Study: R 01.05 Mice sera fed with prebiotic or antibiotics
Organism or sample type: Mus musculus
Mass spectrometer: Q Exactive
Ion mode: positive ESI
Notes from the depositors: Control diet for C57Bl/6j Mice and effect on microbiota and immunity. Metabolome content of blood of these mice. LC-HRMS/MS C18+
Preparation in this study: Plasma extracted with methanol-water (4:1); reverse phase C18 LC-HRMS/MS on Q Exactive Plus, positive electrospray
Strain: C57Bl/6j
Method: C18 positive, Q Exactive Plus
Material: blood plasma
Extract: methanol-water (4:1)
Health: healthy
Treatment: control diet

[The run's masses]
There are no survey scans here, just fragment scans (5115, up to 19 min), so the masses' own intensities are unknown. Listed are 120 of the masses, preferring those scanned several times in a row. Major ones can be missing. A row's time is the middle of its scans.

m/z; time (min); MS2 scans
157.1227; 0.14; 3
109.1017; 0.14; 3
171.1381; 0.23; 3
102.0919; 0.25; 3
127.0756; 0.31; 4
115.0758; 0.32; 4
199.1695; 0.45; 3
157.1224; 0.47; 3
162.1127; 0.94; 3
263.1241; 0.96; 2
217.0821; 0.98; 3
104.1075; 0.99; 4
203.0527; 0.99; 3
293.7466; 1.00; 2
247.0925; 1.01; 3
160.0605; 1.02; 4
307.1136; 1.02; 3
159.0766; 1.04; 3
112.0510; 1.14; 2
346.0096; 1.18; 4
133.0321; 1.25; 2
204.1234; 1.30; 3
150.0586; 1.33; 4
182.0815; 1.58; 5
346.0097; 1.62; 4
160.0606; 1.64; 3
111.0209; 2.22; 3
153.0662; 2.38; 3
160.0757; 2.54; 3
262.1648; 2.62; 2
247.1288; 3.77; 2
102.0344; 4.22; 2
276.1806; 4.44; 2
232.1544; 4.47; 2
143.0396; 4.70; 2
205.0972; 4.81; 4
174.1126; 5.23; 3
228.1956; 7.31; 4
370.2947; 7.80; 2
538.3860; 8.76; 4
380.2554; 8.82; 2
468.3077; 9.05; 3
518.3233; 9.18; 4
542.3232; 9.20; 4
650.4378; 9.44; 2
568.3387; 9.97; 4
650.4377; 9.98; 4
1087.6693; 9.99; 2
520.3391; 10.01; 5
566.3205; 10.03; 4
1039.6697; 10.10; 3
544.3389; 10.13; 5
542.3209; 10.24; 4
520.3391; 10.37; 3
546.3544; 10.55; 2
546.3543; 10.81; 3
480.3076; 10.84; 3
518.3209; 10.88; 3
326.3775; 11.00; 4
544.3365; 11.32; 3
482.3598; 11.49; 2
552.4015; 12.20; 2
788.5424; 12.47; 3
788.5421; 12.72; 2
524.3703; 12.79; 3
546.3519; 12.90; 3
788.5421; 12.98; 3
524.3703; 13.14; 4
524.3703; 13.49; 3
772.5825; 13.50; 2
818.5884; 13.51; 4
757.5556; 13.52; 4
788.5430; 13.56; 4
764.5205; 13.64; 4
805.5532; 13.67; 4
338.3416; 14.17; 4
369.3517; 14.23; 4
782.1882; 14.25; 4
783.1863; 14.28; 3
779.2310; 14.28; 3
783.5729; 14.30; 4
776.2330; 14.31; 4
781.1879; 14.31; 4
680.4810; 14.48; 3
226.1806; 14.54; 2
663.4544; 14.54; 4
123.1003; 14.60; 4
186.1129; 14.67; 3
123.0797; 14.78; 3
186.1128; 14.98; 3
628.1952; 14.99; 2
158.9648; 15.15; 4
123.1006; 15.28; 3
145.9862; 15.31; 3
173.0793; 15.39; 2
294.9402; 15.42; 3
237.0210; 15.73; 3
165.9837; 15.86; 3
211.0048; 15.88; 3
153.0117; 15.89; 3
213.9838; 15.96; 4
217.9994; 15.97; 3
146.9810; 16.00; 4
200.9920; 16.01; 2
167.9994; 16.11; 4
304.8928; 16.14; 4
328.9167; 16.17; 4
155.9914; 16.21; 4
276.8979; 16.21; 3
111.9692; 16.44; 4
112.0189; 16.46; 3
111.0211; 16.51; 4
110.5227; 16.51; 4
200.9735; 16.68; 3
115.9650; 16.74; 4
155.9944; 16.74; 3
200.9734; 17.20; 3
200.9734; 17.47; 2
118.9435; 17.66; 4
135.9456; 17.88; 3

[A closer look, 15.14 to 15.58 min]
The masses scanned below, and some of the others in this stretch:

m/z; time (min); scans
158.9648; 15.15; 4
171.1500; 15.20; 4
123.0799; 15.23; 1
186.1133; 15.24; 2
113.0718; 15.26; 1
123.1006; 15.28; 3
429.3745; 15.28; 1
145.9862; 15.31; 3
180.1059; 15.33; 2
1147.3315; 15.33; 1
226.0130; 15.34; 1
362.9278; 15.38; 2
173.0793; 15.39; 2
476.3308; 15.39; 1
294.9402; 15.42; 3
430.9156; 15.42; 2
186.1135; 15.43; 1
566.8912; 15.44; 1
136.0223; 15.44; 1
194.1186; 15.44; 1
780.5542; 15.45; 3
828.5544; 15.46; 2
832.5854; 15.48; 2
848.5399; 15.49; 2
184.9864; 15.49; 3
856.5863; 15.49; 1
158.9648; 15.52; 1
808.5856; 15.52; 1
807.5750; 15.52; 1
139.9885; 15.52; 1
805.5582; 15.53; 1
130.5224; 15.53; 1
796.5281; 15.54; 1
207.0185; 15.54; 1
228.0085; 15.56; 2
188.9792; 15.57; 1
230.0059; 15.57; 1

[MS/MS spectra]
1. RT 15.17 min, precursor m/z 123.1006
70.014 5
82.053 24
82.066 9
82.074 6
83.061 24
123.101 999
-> Unassigned.

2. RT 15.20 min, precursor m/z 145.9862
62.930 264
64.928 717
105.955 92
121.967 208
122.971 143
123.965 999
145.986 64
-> Likely inorganic or metal-containing ion.

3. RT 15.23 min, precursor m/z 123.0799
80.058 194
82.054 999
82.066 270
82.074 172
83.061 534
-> Low-mass fragments fit 83.061 C4H7N2+, 82.066 C5H8N+.

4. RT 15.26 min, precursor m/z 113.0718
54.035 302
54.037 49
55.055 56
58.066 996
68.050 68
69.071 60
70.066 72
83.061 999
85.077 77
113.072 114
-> Losses from the precursor: CH2O to 83.061. Low-mass fragments fit 85.077 C4H9N2+, 83.061 C4H7N2+, 70.066 C4H8N+, 69.071 C5H9+, 68.050 C4H6N+.

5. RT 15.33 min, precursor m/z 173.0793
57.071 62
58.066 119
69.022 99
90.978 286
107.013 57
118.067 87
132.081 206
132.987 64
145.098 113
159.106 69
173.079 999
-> Tentative composition C6H14NaO4+. This spectrum alone may not be enough to confirm it.

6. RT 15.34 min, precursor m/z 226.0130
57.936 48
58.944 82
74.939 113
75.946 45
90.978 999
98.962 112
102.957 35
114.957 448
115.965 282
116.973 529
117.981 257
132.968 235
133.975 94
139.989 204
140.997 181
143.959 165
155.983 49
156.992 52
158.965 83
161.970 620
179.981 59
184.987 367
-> Likely inorganic or metal-containing ion.

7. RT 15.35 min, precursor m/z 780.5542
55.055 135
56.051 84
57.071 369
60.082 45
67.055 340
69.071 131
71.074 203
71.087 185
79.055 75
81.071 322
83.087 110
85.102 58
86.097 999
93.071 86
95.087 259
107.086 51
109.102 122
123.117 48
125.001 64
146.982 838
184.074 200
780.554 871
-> Ion C42H80NNaO8P+, likely [M+Na]+ of C42H80NO8P; structure open. Likely class: Glycerophospholipids.
Peaks: 55.055 C4H7+ | 56.051 C3H6N+ | 57.071 C4H9+ | 60.082 C3H10N+ | 67.055 C5H7+ | 69.071 C5H9+ | 71.087 C5H11+ | 79.055 C6H7+ | 81.071 C6H9+ | 83.087 C6H11+ | 86.097 C5H12N+ | 93.071 C7H9+ | 95.087 C7H11+ | 107.086 C8H11+ | 109.102 C8H13+ | 123.117 C9H15+ | 125.001 C2H6O4P+ | 146.982 C2H5NaO4P+ | 780.554 C42H80NNaO8P+ (precursor)

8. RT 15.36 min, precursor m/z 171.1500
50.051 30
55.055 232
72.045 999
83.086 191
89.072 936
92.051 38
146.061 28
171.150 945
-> Ion C9H19N2O+, likely [M+H]+ of C9H18N2O; structure open.
Candidates for C9H18N2O [M+H]+, with the chance of each: 3-Cyclohexyl-1,1-dimethylurea, CN(C)C(=O)NC1CCCCC1 0.28 | none of these 0.72
Peaks: 55.055 C4H7+ | 72.045 C3H6NO+ | 83.086 C6H11+ | 89.072 C3H9N2O+ | 171.150 C9H19N2O+ (precursor)

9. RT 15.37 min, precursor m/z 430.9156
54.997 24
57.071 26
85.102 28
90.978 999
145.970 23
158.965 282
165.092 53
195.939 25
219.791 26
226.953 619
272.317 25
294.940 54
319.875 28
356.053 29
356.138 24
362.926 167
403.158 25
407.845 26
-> Likely salt cluster ion.

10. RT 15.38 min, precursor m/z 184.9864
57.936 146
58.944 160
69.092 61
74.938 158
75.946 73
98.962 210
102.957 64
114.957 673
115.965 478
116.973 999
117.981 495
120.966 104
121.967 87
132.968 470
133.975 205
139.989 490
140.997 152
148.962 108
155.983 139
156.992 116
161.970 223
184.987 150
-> Likely inorganic or metal-containing ion.

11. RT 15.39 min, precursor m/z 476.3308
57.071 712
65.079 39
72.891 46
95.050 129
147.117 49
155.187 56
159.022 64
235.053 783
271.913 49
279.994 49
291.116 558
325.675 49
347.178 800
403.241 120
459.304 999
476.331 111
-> Tentatively bis(2,4-ditert-butylphenyl) hydrogen phosphite, CC(C)(C)c1ccc(OP(O)Oc2ccc(C(C)(C)C)cc2C(C)(C)C)c(C(C)(C)C)c1 (C28H43O3P, [M+NH4]+). Likely class: Benzene and substituted derivatives.
Candidates for C28H43O3P [M+NH4]+, with the chance of each: bis(2,4-ditert-butylphenyl) hydrogen phosphite, CC(C)(C)c1ccc(OP(O)Oc2ccc(C(C)(C)C)cc2C(C)(C)C)c(C(C)(C)C)c1 0.54 | none of these 0.46
Peaks: 57.071 C4H9+ | 147.117 C11H15+ | 159.022 C6H8O3P+ | 235.053 C12H12O3P+ | 291.116 C16H20O3P+ | 347.178 C20H28O3P+ | 403.241 C24H36O3P+ | 459.304 C28H44O3P+ | 476.331 C28H47NO3P+ (precursor)

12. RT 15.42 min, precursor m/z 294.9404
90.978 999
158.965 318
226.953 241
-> Likely salt cluster ion.

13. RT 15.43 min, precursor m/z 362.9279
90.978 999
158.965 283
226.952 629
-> Likely salt cluster ion.

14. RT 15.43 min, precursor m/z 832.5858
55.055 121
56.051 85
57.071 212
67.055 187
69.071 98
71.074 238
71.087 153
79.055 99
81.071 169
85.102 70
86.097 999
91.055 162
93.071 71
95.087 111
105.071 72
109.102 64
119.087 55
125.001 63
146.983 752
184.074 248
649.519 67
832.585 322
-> Tentatively the lipid PC 38:4 (C46H84NO8P, [M+Na]+).
Peaks: 55.055 C4H7+ | 56.051 C3H6N+ | 67.055 C5H7+ | 69.071 C5H9+ | 71.087 C5H11+ | 79.055 C6H7+ | 81.071 C6H9+ | 85.102 C6H13+ | 86.097 C5H12N+ | 91.055 C7H7+ | 93.071 C7H9+ | 95.087 C7H11+ | 105.071 C8H9+ | 109.102 C8H13+ | 119.087 C9H11+ | 146.983 C2H5NaO4P+ | 832.585 C46H84NNaO8P+ (precursor)

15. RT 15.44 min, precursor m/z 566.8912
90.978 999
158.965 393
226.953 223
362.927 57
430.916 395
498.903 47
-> Likely salt cluster ion.

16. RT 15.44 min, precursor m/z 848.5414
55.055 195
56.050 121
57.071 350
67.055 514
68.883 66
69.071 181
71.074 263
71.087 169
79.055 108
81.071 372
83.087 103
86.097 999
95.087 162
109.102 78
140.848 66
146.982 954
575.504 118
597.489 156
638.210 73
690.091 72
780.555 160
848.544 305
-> Low-mass fragments fit 109.102 C8H13+, 95.087 C7H11+, 86.097 C5H12N+, 83.087 C6H11+, 79.055 C6H7+, 69.071 C5H9+, 67.055 C5H7+, 57.071 C4H9+, 56.050 C3H6N+.

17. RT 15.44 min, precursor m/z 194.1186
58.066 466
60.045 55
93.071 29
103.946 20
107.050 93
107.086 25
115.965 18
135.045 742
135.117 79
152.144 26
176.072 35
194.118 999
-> Tentatively (4-carboxyphenyl)methyl-trimethylazanium, C[N+](C)(C)Cc1ccc(C(=O)O)cc1 (C11H16NO2, [M]+).
Candidates for C11H16NO2 [M]+, with the chance of each: (4-carboxyphenyl)methyl-trimethylazanium, C[N+](C)(C)Cc1ccc(C(=O)O)cc1 0.56 | (3-carboxyphenyl)methyl-trimethylazanium, C[N+](C)(C)Cc1cccc(C(=O)O)c1 0.06 | none of these 0.38
Peaks: 58.066 C3H8N+ | 60.045 C2H6NO+ | 107.050 C7H7O+ | 135.045 C8H7O2+ | 135.117 C10H15+ | 194.118 C11H16NO2+ (precursor)

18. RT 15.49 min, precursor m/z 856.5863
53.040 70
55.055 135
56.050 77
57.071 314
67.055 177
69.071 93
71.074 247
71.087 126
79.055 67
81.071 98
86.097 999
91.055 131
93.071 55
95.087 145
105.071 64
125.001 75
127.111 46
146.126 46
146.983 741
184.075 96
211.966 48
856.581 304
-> Probably PC 40:6, C48H84NO8P, as [M+Na]+.
Peaks: 53.040 C4H5+ | 55.055 C4H7+ | 56.050 C3H6N+ | 57.071 C4H9+ | 67.055 C5H7+ | 69.071 C5H9+ | 71.087 C5H11+ | 79.055 C6H7+ | 81.071 C6H9+ | 86.097 C5H12N+ | 91.055 C7H7+ | 93.071 C7H9+ | 95.087 C7H11+ | 105.071 C8H9+ | 127.111 C8H15O+ | 146.983 C2H5NaO4P+ | 856.581 C48H84NNaO8P+ (precursor)

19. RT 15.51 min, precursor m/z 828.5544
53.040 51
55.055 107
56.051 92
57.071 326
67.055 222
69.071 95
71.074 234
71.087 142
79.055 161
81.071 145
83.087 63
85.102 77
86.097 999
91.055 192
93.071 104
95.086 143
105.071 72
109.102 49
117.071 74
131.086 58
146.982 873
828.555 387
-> Probably PC 38:6, C46H80NO8P, as [M+Na]+.
Peaks: 53.040 C4H5+ | 55.055 C4H7+ | 56.051 C3H6N+ | 57.071 C4H9+ | 67.055 C5H7+ | 69.071 C5H9+ | 71.087 C5H11+ | 79.055 C6H7+ | 81.071 C6H9+ | 83.087 C6H11+ | 85.102 C6H13+ | 86.097 C5H12N+ | 91.055 C7H7+ | 93.071 C7H9+ | 95.086 C7H11+ | 105.071 C8H9+ | 109.102 C8H13+ | 117.071 C9H9+ | 131.086 C10H11+ | 146.982 C2H5NaO4P+ | 828.555 C46H80NNaO8P+ (precursor)

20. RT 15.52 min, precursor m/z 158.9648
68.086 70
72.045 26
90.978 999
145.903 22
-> Likely salt cluster ion. This scan alone may not settle the call.

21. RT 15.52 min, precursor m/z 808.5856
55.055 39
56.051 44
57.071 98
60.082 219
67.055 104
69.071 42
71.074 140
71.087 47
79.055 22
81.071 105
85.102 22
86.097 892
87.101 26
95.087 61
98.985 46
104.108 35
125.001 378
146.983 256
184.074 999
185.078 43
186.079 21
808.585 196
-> Tentative composition C44H84NNaO8P+.
Peaks: 57.071 C4H9+ | 60.082 C3H10N+ | 67.055 C5H7+ | 69.071 C5H9+ | 71.087 C5H11+ | 81.071 C6H9+ | 86.097 C5H12N+ | 95.087 C7H11+ | 146.983 C2H5NaO4P+ | 808.585 C44H84NNaO8P+ (precursor)

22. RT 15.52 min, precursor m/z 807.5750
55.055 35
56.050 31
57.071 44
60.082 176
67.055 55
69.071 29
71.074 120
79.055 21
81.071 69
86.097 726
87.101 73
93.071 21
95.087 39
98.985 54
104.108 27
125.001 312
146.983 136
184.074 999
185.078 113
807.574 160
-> Probably PC 38:6, C46H80NO8P, as [M+H]+. The selected precursor is its M+1 isotope peak.

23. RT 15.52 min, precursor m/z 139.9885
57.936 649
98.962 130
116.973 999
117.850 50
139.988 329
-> Likely inorganic or metal-containing ion.

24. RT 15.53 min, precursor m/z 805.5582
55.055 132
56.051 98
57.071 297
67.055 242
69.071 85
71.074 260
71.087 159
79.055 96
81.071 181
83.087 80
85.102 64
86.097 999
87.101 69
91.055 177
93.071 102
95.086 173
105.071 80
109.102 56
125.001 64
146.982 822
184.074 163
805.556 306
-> Tentatively the lipid PC 36:4 (C44H80NO8P, [M+Na]+). The selected precursor is its M+1 isotope peak.

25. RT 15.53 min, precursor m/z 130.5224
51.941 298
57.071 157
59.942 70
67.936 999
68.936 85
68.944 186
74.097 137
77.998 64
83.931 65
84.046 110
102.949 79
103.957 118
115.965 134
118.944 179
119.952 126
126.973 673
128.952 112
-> Likely inorganic or metal-containing ion.

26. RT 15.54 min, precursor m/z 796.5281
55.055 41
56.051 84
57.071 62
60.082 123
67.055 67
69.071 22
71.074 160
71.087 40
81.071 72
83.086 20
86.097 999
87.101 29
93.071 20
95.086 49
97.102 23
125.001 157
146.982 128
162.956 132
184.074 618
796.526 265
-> Low-mass fragments fit 86.097 C5H12N+, 81.071 C6H9+, 67.055 C5H7+, 57.071 C4H9+, 56.051 C3H6N+.

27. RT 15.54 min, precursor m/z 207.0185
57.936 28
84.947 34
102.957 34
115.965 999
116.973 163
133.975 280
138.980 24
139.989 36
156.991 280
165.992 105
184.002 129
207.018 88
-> Likely inorganic or metal-containing ion.

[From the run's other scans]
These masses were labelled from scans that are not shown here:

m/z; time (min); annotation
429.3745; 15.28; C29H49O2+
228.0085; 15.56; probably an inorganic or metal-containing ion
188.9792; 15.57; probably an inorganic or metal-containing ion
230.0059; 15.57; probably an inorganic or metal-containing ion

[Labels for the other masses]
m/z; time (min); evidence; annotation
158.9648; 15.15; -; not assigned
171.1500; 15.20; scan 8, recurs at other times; probably C9H18N2O [M+H]+ (perhaps background, or a peak's tail)
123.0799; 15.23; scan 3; not assigned
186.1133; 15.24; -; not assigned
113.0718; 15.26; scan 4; not assigned
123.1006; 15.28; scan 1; not assigned
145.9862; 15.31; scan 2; probably an inorganic or metal-containing ion
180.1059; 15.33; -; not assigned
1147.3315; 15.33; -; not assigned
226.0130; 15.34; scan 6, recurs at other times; probably an inorganic or metal-containing ion (perhaps background, or a peak's tail)
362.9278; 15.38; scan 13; probably a salt cluster ion
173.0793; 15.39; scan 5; tentatively C6H14NaO4+
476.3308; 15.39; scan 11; tentatively bis(2,4-ditert-butylphenyl) hydrogen phosphite, C28H43O3P [M+NH4]+, usually a lab contaminant
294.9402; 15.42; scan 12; probably a salt cluster ion
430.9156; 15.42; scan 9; probably a salt cluster ion
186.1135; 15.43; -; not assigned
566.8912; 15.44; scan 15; probably a salt cluster ion
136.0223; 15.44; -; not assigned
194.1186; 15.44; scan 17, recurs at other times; tentatively (4-carboxyphenyl)methyl-trimethylazanium, C11H16NO2 [M]+, usually a lab contaminant (perhaps background, or a peak's tail)
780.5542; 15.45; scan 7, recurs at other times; probably C42H80NO8P [M+Na]+ (perhaps background, or a peak's tail)
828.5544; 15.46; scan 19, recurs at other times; likely PC 38:6, C46H80NO8P [M+Na]+ (perhaps background, or a peak's tail)
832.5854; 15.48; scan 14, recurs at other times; tentatively PC 38:4, C46H84NO8P [M+Na]+ (perhaps background, or a peak's tail)
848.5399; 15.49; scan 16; not assigned
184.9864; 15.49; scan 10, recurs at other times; probably an inorganic or metal-containing ion (perhaps background, or a peak's tail)
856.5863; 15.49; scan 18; likely PC 40:6, C48H84NO8P [M+Na]+
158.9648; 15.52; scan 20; probably a salt cluster ion
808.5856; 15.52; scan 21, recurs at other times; tentatively C44H84NNaO8P+ (perhaps background, or a peak's tail)
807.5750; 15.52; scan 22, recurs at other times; perhaps an isotope peak of C46H81NO8P+ (perhaps background, or a peak's tail)
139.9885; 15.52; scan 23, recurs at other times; probably an inorganic or metal-containing ion (perhaps background, or a peak's tail)
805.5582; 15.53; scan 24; perhaps an isotope peak of C44H80NNaO8P+
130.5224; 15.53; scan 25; probably an inorganic or metal-containing ion
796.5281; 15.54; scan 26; not assigned
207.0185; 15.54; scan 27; probably an inorganic or metal-containing ion